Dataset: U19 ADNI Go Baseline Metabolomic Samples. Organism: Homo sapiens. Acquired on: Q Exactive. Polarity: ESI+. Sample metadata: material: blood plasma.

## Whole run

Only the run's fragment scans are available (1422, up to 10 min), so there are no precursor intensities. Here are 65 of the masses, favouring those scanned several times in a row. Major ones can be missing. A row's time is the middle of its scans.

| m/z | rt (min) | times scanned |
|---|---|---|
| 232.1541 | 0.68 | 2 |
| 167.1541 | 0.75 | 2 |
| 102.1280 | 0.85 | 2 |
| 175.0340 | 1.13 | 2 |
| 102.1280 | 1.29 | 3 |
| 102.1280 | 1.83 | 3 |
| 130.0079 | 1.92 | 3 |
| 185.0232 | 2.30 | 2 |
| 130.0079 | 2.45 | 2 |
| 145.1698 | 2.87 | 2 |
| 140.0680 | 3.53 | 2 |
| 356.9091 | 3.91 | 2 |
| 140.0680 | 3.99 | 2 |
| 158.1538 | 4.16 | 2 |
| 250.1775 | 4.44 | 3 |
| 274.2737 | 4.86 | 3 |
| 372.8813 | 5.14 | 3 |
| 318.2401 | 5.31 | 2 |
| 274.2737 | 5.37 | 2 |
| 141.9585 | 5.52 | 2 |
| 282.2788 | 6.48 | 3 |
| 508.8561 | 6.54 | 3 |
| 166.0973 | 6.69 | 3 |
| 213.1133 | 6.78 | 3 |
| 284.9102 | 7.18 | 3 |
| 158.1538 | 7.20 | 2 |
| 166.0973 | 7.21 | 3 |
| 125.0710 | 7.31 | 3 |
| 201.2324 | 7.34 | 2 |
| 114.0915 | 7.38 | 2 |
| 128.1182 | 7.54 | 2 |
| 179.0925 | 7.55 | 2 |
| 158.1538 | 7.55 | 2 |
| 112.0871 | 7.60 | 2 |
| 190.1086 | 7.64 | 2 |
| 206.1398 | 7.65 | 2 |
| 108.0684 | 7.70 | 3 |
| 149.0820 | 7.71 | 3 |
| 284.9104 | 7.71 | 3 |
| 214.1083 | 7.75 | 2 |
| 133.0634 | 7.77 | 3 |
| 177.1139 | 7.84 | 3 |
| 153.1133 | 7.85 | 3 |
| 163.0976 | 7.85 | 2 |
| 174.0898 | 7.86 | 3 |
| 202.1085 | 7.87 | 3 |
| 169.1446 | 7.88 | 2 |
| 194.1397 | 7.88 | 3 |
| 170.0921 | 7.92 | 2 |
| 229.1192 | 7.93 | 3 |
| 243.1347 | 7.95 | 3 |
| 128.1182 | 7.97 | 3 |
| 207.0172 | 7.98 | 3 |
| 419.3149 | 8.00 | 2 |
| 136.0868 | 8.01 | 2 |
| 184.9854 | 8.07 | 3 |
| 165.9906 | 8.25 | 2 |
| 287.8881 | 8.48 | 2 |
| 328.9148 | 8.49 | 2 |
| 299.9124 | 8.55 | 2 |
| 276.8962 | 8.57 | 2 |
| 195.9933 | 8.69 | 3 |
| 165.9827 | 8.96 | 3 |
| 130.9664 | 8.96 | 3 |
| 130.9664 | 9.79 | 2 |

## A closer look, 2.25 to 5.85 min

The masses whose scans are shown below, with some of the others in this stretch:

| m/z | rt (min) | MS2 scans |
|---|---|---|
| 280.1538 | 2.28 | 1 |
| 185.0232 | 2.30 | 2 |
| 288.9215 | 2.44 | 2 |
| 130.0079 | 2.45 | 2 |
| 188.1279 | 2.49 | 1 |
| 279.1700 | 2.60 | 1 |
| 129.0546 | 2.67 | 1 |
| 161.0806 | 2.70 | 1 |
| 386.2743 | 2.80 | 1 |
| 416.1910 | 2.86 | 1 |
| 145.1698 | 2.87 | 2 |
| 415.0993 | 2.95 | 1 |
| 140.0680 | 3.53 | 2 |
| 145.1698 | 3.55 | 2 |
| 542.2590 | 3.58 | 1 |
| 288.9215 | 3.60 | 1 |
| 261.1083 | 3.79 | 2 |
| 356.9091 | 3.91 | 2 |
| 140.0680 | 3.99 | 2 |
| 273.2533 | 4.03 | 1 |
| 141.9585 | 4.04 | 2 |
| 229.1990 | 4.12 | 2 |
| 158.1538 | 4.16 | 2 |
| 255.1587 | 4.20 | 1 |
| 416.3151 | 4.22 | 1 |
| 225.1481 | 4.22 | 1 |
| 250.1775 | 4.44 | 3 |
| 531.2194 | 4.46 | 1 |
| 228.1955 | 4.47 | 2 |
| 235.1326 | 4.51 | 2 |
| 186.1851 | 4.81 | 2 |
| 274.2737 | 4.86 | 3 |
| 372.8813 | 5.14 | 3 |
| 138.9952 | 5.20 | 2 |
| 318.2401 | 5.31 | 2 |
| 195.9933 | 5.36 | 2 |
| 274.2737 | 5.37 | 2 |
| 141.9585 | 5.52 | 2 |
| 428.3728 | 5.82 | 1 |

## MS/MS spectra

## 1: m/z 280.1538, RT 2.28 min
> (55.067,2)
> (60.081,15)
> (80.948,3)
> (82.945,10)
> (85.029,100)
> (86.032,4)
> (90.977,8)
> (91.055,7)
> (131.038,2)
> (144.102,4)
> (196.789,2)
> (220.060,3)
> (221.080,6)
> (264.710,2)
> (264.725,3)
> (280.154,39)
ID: Ion formula C15H22NO4+; adduct and structure open. (p = 1.00). Likely class: Fatty Acyls.
Peak assignments:
- 60.081 C3H10N+
- 85.029 C4H5O2+
- 91.055 C7H7+
- 144.102 C7H14NO2+
- 221.080 C12H13O4+
- 280.154 precursor

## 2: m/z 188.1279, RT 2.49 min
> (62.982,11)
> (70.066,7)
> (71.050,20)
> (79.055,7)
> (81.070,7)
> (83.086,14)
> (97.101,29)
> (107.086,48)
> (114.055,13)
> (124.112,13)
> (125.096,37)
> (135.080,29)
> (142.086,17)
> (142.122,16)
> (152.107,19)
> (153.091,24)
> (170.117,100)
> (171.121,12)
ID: Ion formula C9H18NO3+; adduct and structure open. (p = 0.97).
Peak assignments:
- 70.066 C4H8N+
- 71.050 C4H7O+
- 79.055 C6H7+
- 81.070 C6H9+
- 83.086 C6H11+
- 97.101 C7H13+
- 107.086 C8H11+
- 114.055 C5H8NO2+
- 124.112 C8H14N+
- 125.096 C8H13O+
- 135.080 C9H11O+
- 142.086 C7H12NO2+
- 142.122 C8H16NO+
- 152.107 C9H14NO+
- 153.091 C9H13O2+
- 170.117 C9H16NO2+

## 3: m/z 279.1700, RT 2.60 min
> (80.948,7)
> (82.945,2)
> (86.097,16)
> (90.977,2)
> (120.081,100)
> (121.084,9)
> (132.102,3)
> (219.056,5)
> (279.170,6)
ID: [M+H]+ of H-Phe-Leu-OH (C15H22N2O3); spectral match. CC(C)CC(NC(=O)C(N)Cc1ccccc1)C(=O)O Alternative with the same formula: Phenylalanylisoleucine (CCC(C)C(NC(=O)C(N)Cc1ccccc1)C(=O)O). (Organic acids and derivatives > Carboxylic acids and derivatives).
Peak assignments:
- 86.097 C5H12N+
- 120.081 C8H10N+
- 132.102 C6H14NO2+
- 279.170 precursor

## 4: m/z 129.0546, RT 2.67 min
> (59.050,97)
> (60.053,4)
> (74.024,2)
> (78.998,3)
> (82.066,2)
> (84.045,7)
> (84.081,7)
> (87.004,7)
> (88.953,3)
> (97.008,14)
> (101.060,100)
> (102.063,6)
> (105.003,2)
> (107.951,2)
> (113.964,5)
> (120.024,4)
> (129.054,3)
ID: Ion formula C6H9O3+; adduct and structure open. Possibly formed in the source. (p = 1.00).
Peak assignments:
- 59.050 C3H7O+
- 101.060 C5H9O2+
- 129.054 precursor

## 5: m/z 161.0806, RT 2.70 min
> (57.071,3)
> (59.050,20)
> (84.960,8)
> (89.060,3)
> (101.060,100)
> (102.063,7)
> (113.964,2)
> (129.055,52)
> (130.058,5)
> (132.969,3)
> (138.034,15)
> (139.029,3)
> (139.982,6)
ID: Ion C7H13O4+, likely [M+H]+ of C7H12O4; structure open. (p = 1.00).
Peak assignments:
- 59.050 C3H7O+
- 101.060 C5H9O2+
- 129.055 C6H9O3+
Ranked candidates for C7H12O4 [M+H]+:
- 37% Dimethyl glutarate, COC(=O)CCCC(=O)OC
- 4% Methyl hexanedioate, COC(=O)CCCCC(=O)O
- 3% dimethyl 2-methylbutanedioate, COC(=O)CC(C)C(=O)OC
- 56% other

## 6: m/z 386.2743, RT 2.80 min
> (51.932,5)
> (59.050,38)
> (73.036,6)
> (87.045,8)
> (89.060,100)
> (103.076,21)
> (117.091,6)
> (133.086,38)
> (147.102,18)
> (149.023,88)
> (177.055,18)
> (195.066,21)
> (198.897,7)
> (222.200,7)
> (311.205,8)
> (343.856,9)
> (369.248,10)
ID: Ion C17H40NO8+, likely [M+NH4]+ of C17H36O8; structure open. (p = 0.96). Likely class: Organooxygen compounds.
Peak assignments:
- 59.050 C3H7O+
- 87.045 C4H7O2+
- 89.060 C4H9O2+
- 103.076 C5H11O2+
- 117.091 C6H13O2+
- 133.086 C6H13O3+
- 147.102 C7H15O3+
- 369.248 C17H37O8+

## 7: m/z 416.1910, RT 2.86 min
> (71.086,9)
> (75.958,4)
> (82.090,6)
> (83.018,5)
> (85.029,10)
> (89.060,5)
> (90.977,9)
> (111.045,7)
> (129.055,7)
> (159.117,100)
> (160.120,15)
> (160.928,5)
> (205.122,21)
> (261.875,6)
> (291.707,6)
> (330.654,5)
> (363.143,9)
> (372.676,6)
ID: Ion C19H30NO9+, likely [M+NH4]+ of C19H26O9; structure open. (p = 0.92).
Peak assignments:
- 71.086 C5H11+
- 85.029 C4H5O2+
- 89.060 C4H9O2+
- 111.045 C6H7O2+
- 129.055 C6H9O3+
- 159.117 C12H15+
- 205.122 C13H17O2+

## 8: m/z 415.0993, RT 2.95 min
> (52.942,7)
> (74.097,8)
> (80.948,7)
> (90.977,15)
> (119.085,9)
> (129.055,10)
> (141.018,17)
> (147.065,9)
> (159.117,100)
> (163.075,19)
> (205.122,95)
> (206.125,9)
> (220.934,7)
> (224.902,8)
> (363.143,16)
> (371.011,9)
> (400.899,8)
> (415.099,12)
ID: Ion C19H20NaO9+, likely [M+Na]+ of C19H20O9; structure open. This ion alone may not settle the call. (p = 0.91).
Peak assignments:
- 119.085 C9H11+
- 129.055 C6H9O3+
- 141.018 C6H5O4+
- 147.065 C6H11O4+
- 159.117 C12H15+
- 163.075 C10H11O2+
- 205.122 C13H17O2+
- 415.099 precursor

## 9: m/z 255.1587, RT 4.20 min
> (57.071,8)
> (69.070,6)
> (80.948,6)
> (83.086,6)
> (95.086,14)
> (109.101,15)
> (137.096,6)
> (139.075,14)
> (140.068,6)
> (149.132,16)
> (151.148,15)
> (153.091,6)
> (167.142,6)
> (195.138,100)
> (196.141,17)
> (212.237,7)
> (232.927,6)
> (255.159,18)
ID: Ion C14H23O4+, likely [M+H]+ of C14H22O4; structure open. (p = 0.86).
Peak assignments:
- 57.071 C4H9+
- 69.070 C5H9+
- 83.086 C6H11+
- 95.086 C7H11+
- 109.101 C8H13+
- 137.096 C9H13O+
- 139.075 C8H11O2+
- 149.132 C11H17+
- 151.148 C11H19+
- 153.091 C9H13O2+
- 167.142 C11H19O+
- 195.138 C12H19O2+
- 255.159 precursor

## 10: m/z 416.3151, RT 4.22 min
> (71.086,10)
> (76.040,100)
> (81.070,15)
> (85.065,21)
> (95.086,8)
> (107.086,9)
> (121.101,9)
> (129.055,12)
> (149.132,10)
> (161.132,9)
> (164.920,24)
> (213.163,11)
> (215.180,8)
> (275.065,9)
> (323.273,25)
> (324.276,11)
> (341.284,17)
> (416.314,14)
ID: [M+H-H2O]+ of C26H43NO4; probably Glycolithocholic acid, CC(CCC(=O)NCC(=O)O)C1CCC2C3CCC4CC(O)CCC4(C)C3CCC12C or a near isomer. (p = 0.85).
Peak assignments:
- 71.086 C5H11+
- 76.040 C2H6NO2+
- 81.070 C6H9+
- 85.065 C5H9O+
- 95.086 C7H11+
- 107.086 C8H11+
- 121.101 C9H13+
- 129.055 C6H9O3+
- 149.132 C11H17+
- 161.132 C12H17+
- 213.163 C16H21+
- 215.180 C16H23+
- 323.273 C24H35+
- 341.284 C24H37O+
- 416.314 precursor
Ranked candidates:
- 47% Glycolithocholic acid, CC(CCC(=O)NCC(=O)O)C1CCC2C3CCC4CC(O)CCC4(C)C3CCC12C as [M+H-H2O]+
- 3% CC(CCC(=O)NCC(=O)O)C1CCC2C3CCC4CC=CCC4(C)C3CCC12C as [M+H]+ (in silico)
- 50% other

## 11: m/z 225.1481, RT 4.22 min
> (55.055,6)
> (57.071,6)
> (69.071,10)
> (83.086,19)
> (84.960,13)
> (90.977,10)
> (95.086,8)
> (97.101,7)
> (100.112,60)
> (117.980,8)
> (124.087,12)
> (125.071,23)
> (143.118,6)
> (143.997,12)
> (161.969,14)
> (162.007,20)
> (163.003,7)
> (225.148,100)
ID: Ion formula C13H21O3+; adduct and structure open. This scan alone may not settle the call.

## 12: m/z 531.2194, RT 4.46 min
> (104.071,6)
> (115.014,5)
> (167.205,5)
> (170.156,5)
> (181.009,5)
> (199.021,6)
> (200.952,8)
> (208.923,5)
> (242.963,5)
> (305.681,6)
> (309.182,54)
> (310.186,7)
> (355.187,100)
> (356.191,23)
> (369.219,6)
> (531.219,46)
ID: Ion formula C26H36NaO10+; adduct and structure open. This ion alone may not settle the call. (p = 0.94).
Peak assignments:
- 199.021 C6H8NaO6+
- 309.182 C19H26NaO2+
- 355.187 C20H28NaO4+
- 531.219 precursor

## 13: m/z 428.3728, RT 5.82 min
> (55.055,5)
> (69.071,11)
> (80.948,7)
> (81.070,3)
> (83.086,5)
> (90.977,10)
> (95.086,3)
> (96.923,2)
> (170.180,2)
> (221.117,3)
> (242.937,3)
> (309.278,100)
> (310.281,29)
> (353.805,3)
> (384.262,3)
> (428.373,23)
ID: Ion formula C25H50NO4+; adduct and structure open. (p = 0.99).
Peak assignments:
- 55.055 C4H7+
- 69.071 C5H9+
- 83.086 C6H11+
- 309.278 C20H37O2+
- 428.373 precursor
Ranked candidates for C25H50NO4 [M]+:
- 21% CCCCCCCCC=CCCCCCCCC(=O)OCC[N+](C)(CCO)CCO
- 4% CCCCCCCCC=CCCCCCCCC(=O)OCC[N+](C)(C)CC(O)CO
- 75% other

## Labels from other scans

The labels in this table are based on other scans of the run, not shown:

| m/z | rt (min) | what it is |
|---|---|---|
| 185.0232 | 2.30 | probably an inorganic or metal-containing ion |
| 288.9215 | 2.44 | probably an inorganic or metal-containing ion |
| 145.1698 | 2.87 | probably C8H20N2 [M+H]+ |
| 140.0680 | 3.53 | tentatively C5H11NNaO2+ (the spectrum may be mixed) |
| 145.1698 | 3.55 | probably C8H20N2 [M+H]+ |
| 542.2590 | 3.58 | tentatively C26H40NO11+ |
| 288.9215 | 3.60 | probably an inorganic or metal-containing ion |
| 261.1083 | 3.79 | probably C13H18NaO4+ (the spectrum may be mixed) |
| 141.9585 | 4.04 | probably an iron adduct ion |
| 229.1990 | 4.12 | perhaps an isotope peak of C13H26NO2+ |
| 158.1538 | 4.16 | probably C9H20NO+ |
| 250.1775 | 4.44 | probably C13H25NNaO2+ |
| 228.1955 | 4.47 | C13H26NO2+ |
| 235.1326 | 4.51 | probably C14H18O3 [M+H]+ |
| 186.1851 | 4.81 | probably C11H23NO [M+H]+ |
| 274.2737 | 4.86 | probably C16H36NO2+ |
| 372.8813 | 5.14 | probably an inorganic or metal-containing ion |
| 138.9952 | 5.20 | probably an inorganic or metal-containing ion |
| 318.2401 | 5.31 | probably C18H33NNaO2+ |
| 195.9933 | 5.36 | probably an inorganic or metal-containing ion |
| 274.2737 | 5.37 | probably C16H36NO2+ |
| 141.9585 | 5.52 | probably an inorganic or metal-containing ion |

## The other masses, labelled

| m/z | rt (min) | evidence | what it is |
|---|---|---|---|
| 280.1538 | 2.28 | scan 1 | C15H22NO4+ |
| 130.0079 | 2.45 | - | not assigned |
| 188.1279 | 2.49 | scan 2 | C9H18NO3+ |
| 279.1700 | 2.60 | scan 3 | putatively H-Phe-Leu-OH or an isomer, C15H22N2O3 [M+H]+ |
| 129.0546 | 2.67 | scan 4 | C6H9O3+ |
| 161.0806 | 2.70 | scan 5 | probably C7H12O4 [M+H]+ |
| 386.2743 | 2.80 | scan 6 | probably C17H36O8 [M+NH4]+ |
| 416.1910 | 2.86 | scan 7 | probably C19H26O9 [M+NH4]+ |
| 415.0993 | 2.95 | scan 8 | probably C19H20O9 [M+Na]+ |
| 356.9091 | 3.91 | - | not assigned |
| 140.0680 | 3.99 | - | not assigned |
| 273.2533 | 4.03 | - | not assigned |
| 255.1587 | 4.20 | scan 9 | probably C14H22O4 [M+H]+ |
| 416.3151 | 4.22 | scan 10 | likely Glycolithocholic acid or an isomer, C26H43NO4 [M+H-H2O]+ |
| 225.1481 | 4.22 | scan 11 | probably C13H21O3+ |
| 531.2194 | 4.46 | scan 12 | probably C26H36NaO10+ |
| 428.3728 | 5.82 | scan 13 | C25H50NO4+ |